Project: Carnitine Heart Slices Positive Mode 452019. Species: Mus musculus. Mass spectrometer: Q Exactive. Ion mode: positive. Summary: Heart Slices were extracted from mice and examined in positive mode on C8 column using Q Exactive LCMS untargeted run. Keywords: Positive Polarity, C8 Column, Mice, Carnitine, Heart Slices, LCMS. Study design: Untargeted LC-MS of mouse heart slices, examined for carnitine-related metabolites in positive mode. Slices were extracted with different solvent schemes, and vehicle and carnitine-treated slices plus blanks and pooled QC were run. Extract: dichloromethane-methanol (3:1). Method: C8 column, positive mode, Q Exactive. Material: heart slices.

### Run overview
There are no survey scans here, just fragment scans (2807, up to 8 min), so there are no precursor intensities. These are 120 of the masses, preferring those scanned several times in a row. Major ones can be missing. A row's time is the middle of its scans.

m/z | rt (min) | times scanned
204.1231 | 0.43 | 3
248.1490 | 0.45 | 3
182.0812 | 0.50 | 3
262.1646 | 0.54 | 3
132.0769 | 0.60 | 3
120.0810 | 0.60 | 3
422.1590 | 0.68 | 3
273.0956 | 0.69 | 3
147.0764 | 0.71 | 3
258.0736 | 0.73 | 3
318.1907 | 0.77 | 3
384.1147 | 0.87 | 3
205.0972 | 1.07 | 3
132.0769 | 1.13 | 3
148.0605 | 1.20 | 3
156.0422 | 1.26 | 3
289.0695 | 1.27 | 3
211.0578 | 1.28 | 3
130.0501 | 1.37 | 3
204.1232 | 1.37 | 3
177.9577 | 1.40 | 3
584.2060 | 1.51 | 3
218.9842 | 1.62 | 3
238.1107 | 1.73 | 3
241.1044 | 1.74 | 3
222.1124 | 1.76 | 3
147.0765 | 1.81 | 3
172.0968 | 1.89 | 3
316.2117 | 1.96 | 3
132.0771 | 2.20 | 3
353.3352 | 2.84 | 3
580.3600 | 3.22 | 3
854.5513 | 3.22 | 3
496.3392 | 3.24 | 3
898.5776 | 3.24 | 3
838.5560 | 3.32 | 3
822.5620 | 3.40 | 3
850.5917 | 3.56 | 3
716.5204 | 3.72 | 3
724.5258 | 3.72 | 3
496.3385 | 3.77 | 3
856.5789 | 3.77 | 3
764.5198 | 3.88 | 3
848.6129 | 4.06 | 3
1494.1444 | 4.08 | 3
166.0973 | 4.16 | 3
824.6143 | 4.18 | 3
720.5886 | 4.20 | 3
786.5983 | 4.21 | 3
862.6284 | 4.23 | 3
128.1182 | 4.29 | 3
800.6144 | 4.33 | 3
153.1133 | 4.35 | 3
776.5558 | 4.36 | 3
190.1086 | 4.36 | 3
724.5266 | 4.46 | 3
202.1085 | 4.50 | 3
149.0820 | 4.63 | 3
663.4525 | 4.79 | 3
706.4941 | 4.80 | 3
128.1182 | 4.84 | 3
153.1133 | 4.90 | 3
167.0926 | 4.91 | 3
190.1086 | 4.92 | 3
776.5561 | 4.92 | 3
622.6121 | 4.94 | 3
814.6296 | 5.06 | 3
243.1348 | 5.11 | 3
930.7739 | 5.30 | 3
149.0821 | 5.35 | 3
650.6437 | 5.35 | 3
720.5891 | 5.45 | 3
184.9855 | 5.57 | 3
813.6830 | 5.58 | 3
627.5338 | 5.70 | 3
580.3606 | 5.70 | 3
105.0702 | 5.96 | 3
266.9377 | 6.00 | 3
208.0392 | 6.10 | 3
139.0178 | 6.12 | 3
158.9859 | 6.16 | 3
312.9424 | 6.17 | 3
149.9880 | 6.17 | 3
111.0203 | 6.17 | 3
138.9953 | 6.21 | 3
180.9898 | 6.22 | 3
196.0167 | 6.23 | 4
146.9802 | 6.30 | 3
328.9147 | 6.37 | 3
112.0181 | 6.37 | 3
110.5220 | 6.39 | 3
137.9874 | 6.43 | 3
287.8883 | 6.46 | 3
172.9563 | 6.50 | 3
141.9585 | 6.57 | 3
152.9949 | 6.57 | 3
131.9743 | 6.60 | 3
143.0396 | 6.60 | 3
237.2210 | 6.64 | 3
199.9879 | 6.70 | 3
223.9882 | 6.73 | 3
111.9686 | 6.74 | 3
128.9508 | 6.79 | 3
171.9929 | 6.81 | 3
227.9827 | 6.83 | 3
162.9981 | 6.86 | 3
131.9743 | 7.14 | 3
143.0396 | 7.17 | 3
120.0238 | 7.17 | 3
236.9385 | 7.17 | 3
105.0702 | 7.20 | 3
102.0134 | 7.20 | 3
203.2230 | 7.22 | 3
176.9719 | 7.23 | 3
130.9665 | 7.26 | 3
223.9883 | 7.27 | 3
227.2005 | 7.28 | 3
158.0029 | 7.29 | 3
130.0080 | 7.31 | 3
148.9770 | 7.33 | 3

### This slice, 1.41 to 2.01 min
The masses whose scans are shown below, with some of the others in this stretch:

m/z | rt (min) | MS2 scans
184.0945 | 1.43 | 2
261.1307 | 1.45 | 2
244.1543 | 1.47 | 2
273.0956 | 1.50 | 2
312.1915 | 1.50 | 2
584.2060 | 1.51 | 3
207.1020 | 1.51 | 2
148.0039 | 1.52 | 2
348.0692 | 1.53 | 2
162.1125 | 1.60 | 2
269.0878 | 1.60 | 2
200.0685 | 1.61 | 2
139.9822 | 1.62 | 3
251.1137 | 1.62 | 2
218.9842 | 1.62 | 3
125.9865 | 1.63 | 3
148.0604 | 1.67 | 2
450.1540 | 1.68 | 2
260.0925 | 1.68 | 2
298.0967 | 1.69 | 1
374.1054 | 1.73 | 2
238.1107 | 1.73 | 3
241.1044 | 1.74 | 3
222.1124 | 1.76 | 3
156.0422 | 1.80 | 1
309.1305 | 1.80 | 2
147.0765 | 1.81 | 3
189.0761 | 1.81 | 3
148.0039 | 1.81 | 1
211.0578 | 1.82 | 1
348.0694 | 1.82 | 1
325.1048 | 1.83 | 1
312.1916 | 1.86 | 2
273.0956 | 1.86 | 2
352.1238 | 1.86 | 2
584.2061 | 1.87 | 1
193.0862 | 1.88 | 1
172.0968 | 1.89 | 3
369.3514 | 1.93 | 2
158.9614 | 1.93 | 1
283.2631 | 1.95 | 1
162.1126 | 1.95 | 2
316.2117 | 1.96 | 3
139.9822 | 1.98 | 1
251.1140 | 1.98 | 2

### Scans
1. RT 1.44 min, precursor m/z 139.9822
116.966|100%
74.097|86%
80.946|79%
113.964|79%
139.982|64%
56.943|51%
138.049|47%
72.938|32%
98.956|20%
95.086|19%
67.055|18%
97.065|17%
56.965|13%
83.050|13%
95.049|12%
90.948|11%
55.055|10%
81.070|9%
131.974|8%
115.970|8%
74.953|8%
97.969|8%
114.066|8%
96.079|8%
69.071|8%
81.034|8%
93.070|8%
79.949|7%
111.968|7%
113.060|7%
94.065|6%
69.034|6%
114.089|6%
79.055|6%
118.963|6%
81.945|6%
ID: Reads as inorganic or metal-containing ion.

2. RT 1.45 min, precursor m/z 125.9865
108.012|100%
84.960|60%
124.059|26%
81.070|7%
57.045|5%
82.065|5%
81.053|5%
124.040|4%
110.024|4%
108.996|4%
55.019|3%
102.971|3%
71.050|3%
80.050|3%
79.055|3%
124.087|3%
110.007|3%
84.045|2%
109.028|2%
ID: Unknown.

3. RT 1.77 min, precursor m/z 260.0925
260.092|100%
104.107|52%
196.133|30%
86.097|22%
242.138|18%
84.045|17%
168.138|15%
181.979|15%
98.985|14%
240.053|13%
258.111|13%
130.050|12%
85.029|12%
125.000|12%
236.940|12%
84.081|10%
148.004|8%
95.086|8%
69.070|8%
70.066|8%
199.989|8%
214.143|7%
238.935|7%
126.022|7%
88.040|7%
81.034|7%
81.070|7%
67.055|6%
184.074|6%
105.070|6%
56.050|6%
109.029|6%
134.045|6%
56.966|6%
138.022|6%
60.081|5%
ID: Fragments with one fitting formula: 104.107 C5H14NO+, 95.086 C7H11+, 85.029 C4H5O2+, 84.045 C4H6NO+, 69.070 C5H9+.

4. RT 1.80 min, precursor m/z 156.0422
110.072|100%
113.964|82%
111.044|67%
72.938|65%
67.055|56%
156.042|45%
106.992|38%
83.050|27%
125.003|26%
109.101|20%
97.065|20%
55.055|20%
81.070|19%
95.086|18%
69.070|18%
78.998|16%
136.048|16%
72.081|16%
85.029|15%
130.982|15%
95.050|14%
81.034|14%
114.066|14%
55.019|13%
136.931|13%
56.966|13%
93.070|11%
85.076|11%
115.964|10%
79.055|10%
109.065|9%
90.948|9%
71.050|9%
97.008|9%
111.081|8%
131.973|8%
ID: Fragments with one fitting formula: 111.044 C6H7O2+, 95.050 C6H7O+, 85.029 C4H5O2+, 83.050 C5H7O+, 72.081 C4H10N+.

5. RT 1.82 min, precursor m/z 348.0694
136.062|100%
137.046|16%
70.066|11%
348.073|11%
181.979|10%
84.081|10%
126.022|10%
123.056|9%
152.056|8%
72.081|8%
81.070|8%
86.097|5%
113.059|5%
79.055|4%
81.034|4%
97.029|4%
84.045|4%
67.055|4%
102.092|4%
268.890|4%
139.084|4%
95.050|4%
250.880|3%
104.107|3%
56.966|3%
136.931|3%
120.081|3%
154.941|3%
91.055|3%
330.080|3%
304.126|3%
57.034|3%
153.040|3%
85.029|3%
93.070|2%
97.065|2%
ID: [M+H]+ of C10H14N5O7P; best candidate, uncertain: adenosine 5'-monophosphate, Nc1ncnc2c1ncn2C1OC(COP(=O)(O)O)C(O)C1O. A better scan would help confirm this.
Ranked candidates for C10H14N5O7P [M+H]+:
- adenosine 5'-monophosphate, Nc1ncnc2c1ncn2C1OC(COP(=O)(O)O)C(O)C1O: 50%
- 2'-Adenylic acid, Nc1ncnc2c1ncn2C1OC(CO)C(O)C1OP(=O)(O)O: 17%
- 3'-AMP, Nc1ncnc2c1ncn2C1OC(CO)C(OP(=O)(O)O)C1O: 9%
- 7-(5-O-phosphono-ribofuranosyl)-7H-purin-2-amine, N=c1nc2ncn(C3OC(COP(=O)(O)O)C(O)C3O)c2c[nH]1: 3%
- Alpha-adenosine monophosphate, Nc1ncnc2ncn(C3OC(COP(=O)(O)O)C(O)C3O)c12: 3%
- something else: 18%

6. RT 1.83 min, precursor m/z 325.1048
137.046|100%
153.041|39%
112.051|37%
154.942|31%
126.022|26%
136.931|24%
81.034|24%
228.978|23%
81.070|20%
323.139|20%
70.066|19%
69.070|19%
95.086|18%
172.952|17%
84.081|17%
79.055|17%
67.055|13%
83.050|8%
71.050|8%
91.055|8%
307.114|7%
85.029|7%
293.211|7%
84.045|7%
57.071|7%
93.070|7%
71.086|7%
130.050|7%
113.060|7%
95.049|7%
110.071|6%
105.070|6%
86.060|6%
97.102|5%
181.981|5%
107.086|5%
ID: Fragments with one fitting formula: 112.051 C4H6N3O+, 81.070 C6H9+, 81.034 C5H5O+, 70.066 C4H8N+, 69.070 C5H9+.

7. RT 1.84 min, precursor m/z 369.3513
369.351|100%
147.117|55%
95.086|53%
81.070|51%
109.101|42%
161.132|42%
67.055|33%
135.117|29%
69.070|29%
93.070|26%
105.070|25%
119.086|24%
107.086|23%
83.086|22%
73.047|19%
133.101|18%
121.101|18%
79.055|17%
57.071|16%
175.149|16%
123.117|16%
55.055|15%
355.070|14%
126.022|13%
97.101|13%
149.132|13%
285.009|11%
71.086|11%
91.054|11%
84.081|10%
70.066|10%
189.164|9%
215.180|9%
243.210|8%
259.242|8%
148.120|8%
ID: Fragments with one fitting formula: 161.132 C12H17+, 147.117 C11H15+, 109.101 C8H13+, 95.086 C7H11+, 81.070 C6H9+.

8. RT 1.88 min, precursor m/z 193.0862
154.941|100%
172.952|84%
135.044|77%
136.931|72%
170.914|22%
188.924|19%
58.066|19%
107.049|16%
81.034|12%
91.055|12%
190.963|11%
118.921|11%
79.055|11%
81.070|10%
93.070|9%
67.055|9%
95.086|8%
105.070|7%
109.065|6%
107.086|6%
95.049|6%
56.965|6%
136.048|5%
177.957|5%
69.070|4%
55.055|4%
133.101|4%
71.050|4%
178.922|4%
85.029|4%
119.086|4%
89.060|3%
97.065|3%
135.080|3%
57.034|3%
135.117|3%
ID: Fragments with one fitting formula: 107.049 C7H7O+, 91.055 C7H7+, 81.034 C5H5O+, 79.055 C6H7+, 58.066 C3H8N+.

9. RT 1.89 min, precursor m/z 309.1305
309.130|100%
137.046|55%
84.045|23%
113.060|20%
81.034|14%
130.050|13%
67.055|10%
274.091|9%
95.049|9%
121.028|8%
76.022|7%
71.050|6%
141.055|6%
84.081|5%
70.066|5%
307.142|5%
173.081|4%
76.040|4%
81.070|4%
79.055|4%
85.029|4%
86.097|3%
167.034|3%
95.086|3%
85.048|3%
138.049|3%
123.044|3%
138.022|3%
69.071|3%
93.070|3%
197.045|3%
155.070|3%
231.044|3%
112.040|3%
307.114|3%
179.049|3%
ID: Tentative composition C11H21N2O8+. A better scan would help confirm this.
Ranked candidates:
- 5-N-Acetyl-2-deoxy-2,3-didehydro-neuraminic acid, CC(=O)NC1C(O)C=C(C(=O)O)OC1C(O)C(O)CO as [M+NH4]+: 6%
- CC(=O)NC1C(O)CC(O)(C(=O)O)OC1C(O)C(O)CN as [M+H]+: 5%
- something else: 89%

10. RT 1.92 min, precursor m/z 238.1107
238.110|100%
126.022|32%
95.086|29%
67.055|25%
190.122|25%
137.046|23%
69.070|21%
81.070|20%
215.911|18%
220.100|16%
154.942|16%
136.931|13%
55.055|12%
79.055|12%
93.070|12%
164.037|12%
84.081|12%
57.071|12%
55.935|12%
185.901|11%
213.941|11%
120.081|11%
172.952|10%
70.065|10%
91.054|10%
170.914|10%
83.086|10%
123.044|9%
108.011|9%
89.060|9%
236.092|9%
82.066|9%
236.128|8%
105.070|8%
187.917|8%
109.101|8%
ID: Tentative composition C9H20NO4S+. The call may need more than this one scan.

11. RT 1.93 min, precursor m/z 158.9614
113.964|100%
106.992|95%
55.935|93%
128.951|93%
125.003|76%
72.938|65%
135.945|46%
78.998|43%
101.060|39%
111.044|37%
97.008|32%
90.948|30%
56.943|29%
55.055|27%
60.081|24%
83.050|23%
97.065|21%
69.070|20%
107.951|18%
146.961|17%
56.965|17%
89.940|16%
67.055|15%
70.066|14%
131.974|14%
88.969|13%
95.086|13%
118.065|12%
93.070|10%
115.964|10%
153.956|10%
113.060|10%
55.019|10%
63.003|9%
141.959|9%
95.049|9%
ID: Reads as salt cluster ion.

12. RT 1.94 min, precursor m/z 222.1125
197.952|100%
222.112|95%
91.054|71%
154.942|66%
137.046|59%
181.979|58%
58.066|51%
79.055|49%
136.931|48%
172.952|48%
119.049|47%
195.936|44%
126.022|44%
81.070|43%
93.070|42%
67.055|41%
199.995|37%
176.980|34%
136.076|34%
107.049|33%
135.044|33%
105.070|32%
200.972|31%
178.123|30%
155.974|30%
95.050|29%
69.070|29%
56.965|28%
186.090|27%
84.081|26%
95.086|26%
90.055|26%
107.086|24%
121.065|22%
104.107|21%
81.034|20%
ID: Mass differences fit CO2 to 178.123, C5H7NO3 to 93.070. Ion formula C12H16NO3+; adduct and structure open. A better scan would help confirm this.

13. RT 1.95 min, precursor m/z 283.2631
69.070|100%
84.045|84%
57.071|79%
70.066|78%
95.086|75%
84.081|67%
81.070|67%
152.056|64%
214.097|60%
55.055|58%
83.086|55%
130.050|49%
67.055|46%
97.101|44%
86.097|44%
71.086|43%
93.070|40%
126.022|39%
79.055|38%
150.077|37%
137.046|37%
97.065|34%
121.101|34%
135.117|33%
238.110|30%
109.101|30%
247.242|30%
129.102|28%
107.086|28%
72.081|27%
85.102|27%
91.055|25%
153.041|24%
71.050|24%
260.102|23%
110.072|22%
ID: Fragments with one fitting formula: 95.086 C7H11+, 81.070 C6H9+, 70.066 C4H8N+, 69.070 C5H9+, 57.071 C4H9+.

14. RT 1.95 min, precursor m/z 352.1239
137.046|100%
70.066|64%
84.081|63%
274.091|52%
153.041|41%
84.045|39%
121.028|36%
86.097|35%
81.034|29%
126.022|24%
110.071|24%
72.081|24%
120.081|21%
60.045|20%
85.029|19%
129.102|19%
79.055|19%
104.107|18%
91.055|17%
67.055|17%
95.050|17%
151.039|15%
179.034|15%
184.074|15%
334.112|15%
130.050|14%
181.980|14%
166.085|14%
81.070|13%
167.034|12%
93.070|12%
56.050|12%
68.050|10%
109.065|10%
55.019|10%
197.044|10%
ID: C13H22NO10+; most likely C13H21NO10 as [M+H]+. No structure assigned. A better scan would help confirm this.
Ranked candidates for C13H21NO10 [M+H]+:
- N-Acetyl-9-O-acetylneuraminic acid, CC(=O)NC1C(O)CC(O)(C(=O)O)OC1C(O)C(O)COC(C)=O: 9%
- CC(=O)NC1C(OC(C)=O)CC(O)(C(=O)O)OC1C(O)C(O)CO: 5%
- 7-O-Acetyl-N-acetylneuraminic acid, CC(=O)NC1C(O)CC(O)(C(=O)O)OC1C(OC(C)=O)C(O)CO: 4%
- something else: 82%

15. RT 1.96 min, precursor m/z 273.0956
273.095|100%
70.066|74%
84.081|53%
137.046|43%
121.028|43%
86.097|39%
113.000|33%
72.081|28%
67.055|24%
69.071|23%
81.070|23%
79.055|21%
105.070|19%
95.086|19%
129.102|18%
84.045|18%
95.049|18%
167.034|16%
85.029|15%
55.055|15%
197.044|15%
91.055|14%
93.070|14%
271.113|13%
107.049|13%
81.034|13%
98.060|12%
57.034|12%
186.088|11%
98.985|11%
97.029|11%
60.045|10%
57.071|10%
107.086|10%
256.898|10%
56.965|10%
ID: Fragments with one fitting formula: 86.097 C5H12N+, 84.081 C5H10N+, 72.081 C4H10N+, 70.066 C4H8N+, 67.055 C5H7+.

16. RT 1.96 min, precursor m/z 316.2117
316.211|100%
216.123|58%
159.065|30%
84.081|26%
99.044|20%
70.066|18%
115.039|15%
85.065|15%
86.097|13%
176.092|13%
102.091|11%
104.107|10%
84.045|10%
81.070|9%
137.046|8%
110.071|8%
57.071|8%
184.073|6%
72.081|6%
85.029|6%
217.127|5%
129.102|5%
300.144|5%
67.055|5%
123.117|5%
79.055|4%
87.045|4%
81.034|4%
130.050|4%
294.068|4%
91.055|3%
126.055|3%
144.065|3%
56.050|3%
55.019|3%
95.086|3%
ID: Assigned product ions: 216.123 C10H18NO4+, 159.065 C7H11O4+, 115.039 C5H7O3+, 99.044 C5H7O2+, 84.081 C5H10N+, 70.066 C4H8N+. Tentatively COC(=O)CCC(=O)OCCN1C(C)(C)CC(O)CC1(C)C or a related isomer (C16H29NO5, [M+H]+).
Ranked candidates for C16H29NO5 [M+H]+:
- COC(=O)CCC(=O)OCCN1C(C)(C)CC(O)CC1(C)C: 40%
- C=C(CC(=O)OC)OOCCN1C(C)(C)CC(O)CC1(C)C: 25%
- COC(=O)CCC(=O)OCCN1C(C)(C)CCC(O)C1(C)C: 5%
- something else: 30%

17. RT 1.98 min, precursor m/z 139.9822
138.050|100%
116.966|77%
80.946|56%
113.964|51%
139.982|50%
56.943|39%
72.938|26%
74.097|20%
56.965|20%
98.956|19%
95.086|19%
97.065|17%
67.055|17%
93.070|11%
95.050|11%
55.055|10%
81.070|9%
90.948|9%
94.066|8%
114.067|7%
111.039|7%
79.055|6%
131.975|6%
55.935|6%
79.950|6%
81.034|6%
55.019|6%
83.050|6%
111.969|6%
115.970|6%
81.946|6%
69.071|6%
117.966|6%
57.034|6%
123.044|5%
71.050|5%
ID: Reads as inorganic or metal-containing ion.

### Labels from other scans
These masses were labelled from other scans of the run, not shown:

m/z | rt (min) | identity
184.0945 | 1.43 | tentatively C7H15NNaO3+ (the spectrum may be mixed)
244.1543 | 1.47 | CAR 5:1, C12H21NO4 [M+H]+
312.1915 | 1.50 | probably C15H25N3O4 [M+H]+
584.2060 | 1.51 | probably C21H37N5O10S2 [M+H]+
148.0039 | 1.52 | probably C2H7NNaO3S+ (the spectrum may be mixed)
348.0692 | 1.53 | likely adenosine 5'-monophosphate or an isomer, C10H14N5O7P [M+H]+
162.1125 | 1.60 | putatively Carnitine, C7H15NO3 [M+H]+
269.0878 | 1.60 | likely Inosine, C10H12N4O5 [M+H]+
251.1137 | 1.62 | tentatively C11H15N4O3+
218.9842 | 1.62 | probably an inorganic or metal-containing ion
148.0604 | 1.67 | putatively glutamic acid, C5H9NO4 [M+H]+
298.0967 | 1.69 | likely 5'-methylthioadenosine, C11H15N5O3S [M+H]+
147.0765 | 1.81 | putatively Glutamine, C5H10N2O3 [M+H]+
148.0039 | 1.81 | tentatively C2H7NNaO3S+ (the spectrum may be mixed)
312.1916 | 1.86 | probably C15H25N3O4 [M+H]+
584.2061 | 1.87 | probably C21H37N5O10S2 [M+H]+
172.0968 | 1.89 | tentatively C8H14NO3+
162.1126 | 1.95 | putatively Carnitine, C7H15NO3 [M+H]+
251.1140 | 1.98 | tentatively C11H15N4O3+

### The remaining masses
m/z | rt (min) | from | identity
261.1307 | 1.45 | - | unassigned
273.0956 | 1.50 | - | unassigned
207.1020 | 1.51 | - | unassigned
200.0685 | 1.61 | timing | probably [M+K]+ of the molecule that gives 162.1125 (putatively Carnitine)
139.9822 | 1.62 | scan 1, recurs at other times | probably an inorganic or metal-containing ion (perhaps background, or a peak's tail)
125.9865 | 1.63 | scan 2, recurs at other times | unassigned (perhaps background, or a peak's tail)
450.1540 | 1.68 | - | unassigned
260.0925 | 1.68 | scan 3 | unassigned
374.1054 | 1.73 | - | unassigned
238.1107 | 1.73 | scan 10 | tentatively C9H20NO4S+
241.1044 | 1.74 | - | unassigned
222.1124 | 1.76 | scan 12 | probably C12H16NO3+
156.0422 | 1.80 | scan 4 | unassigned
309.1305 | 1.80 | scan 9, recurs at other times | tentatively C11H21N2O8+ (perhaps background, or a peak's tail)
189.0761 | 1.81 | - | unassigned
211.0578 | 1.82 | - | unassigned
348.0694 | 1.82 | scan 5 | tentatively adenosine 5'-monophosphate, C10H14N5O7P [M+H]+
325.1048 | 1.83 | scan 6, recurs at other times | unassigned (perhaps background, or a peak's tail)
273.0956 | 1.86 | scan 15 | unassigned
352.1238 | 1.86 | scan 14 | probably C13H21NO10 [M+H]+
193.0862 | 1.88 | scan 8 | unassigned
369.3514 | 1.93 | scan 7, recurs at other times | unassigned (perhaps background, or a peak's tail)
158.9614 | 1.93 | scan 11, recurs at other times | probably a salt cluster ion (perhaps background, or a peak's tail)
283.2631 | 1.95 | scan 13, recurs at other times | unassigned (perhaps background, or a peak's tail)
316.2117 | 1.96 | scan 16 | tentatively COC(=O)CCC(=O)OCCN1C(C)(C)CC(O)CC1(C)C or an isomer, C16H29NO5 [M+H]+, usually a lab contaminant
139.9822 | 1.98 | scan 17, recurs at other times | probably an inorganic or metal-containing ion (perhaps background, or a peak's tail)

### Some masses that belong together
- At 1.60 min, 2 masses probably come from one molecule, putatively Carnitine (C7H15NO3): 162.1125 [M+H]+ and 200.0685 [M+K]+.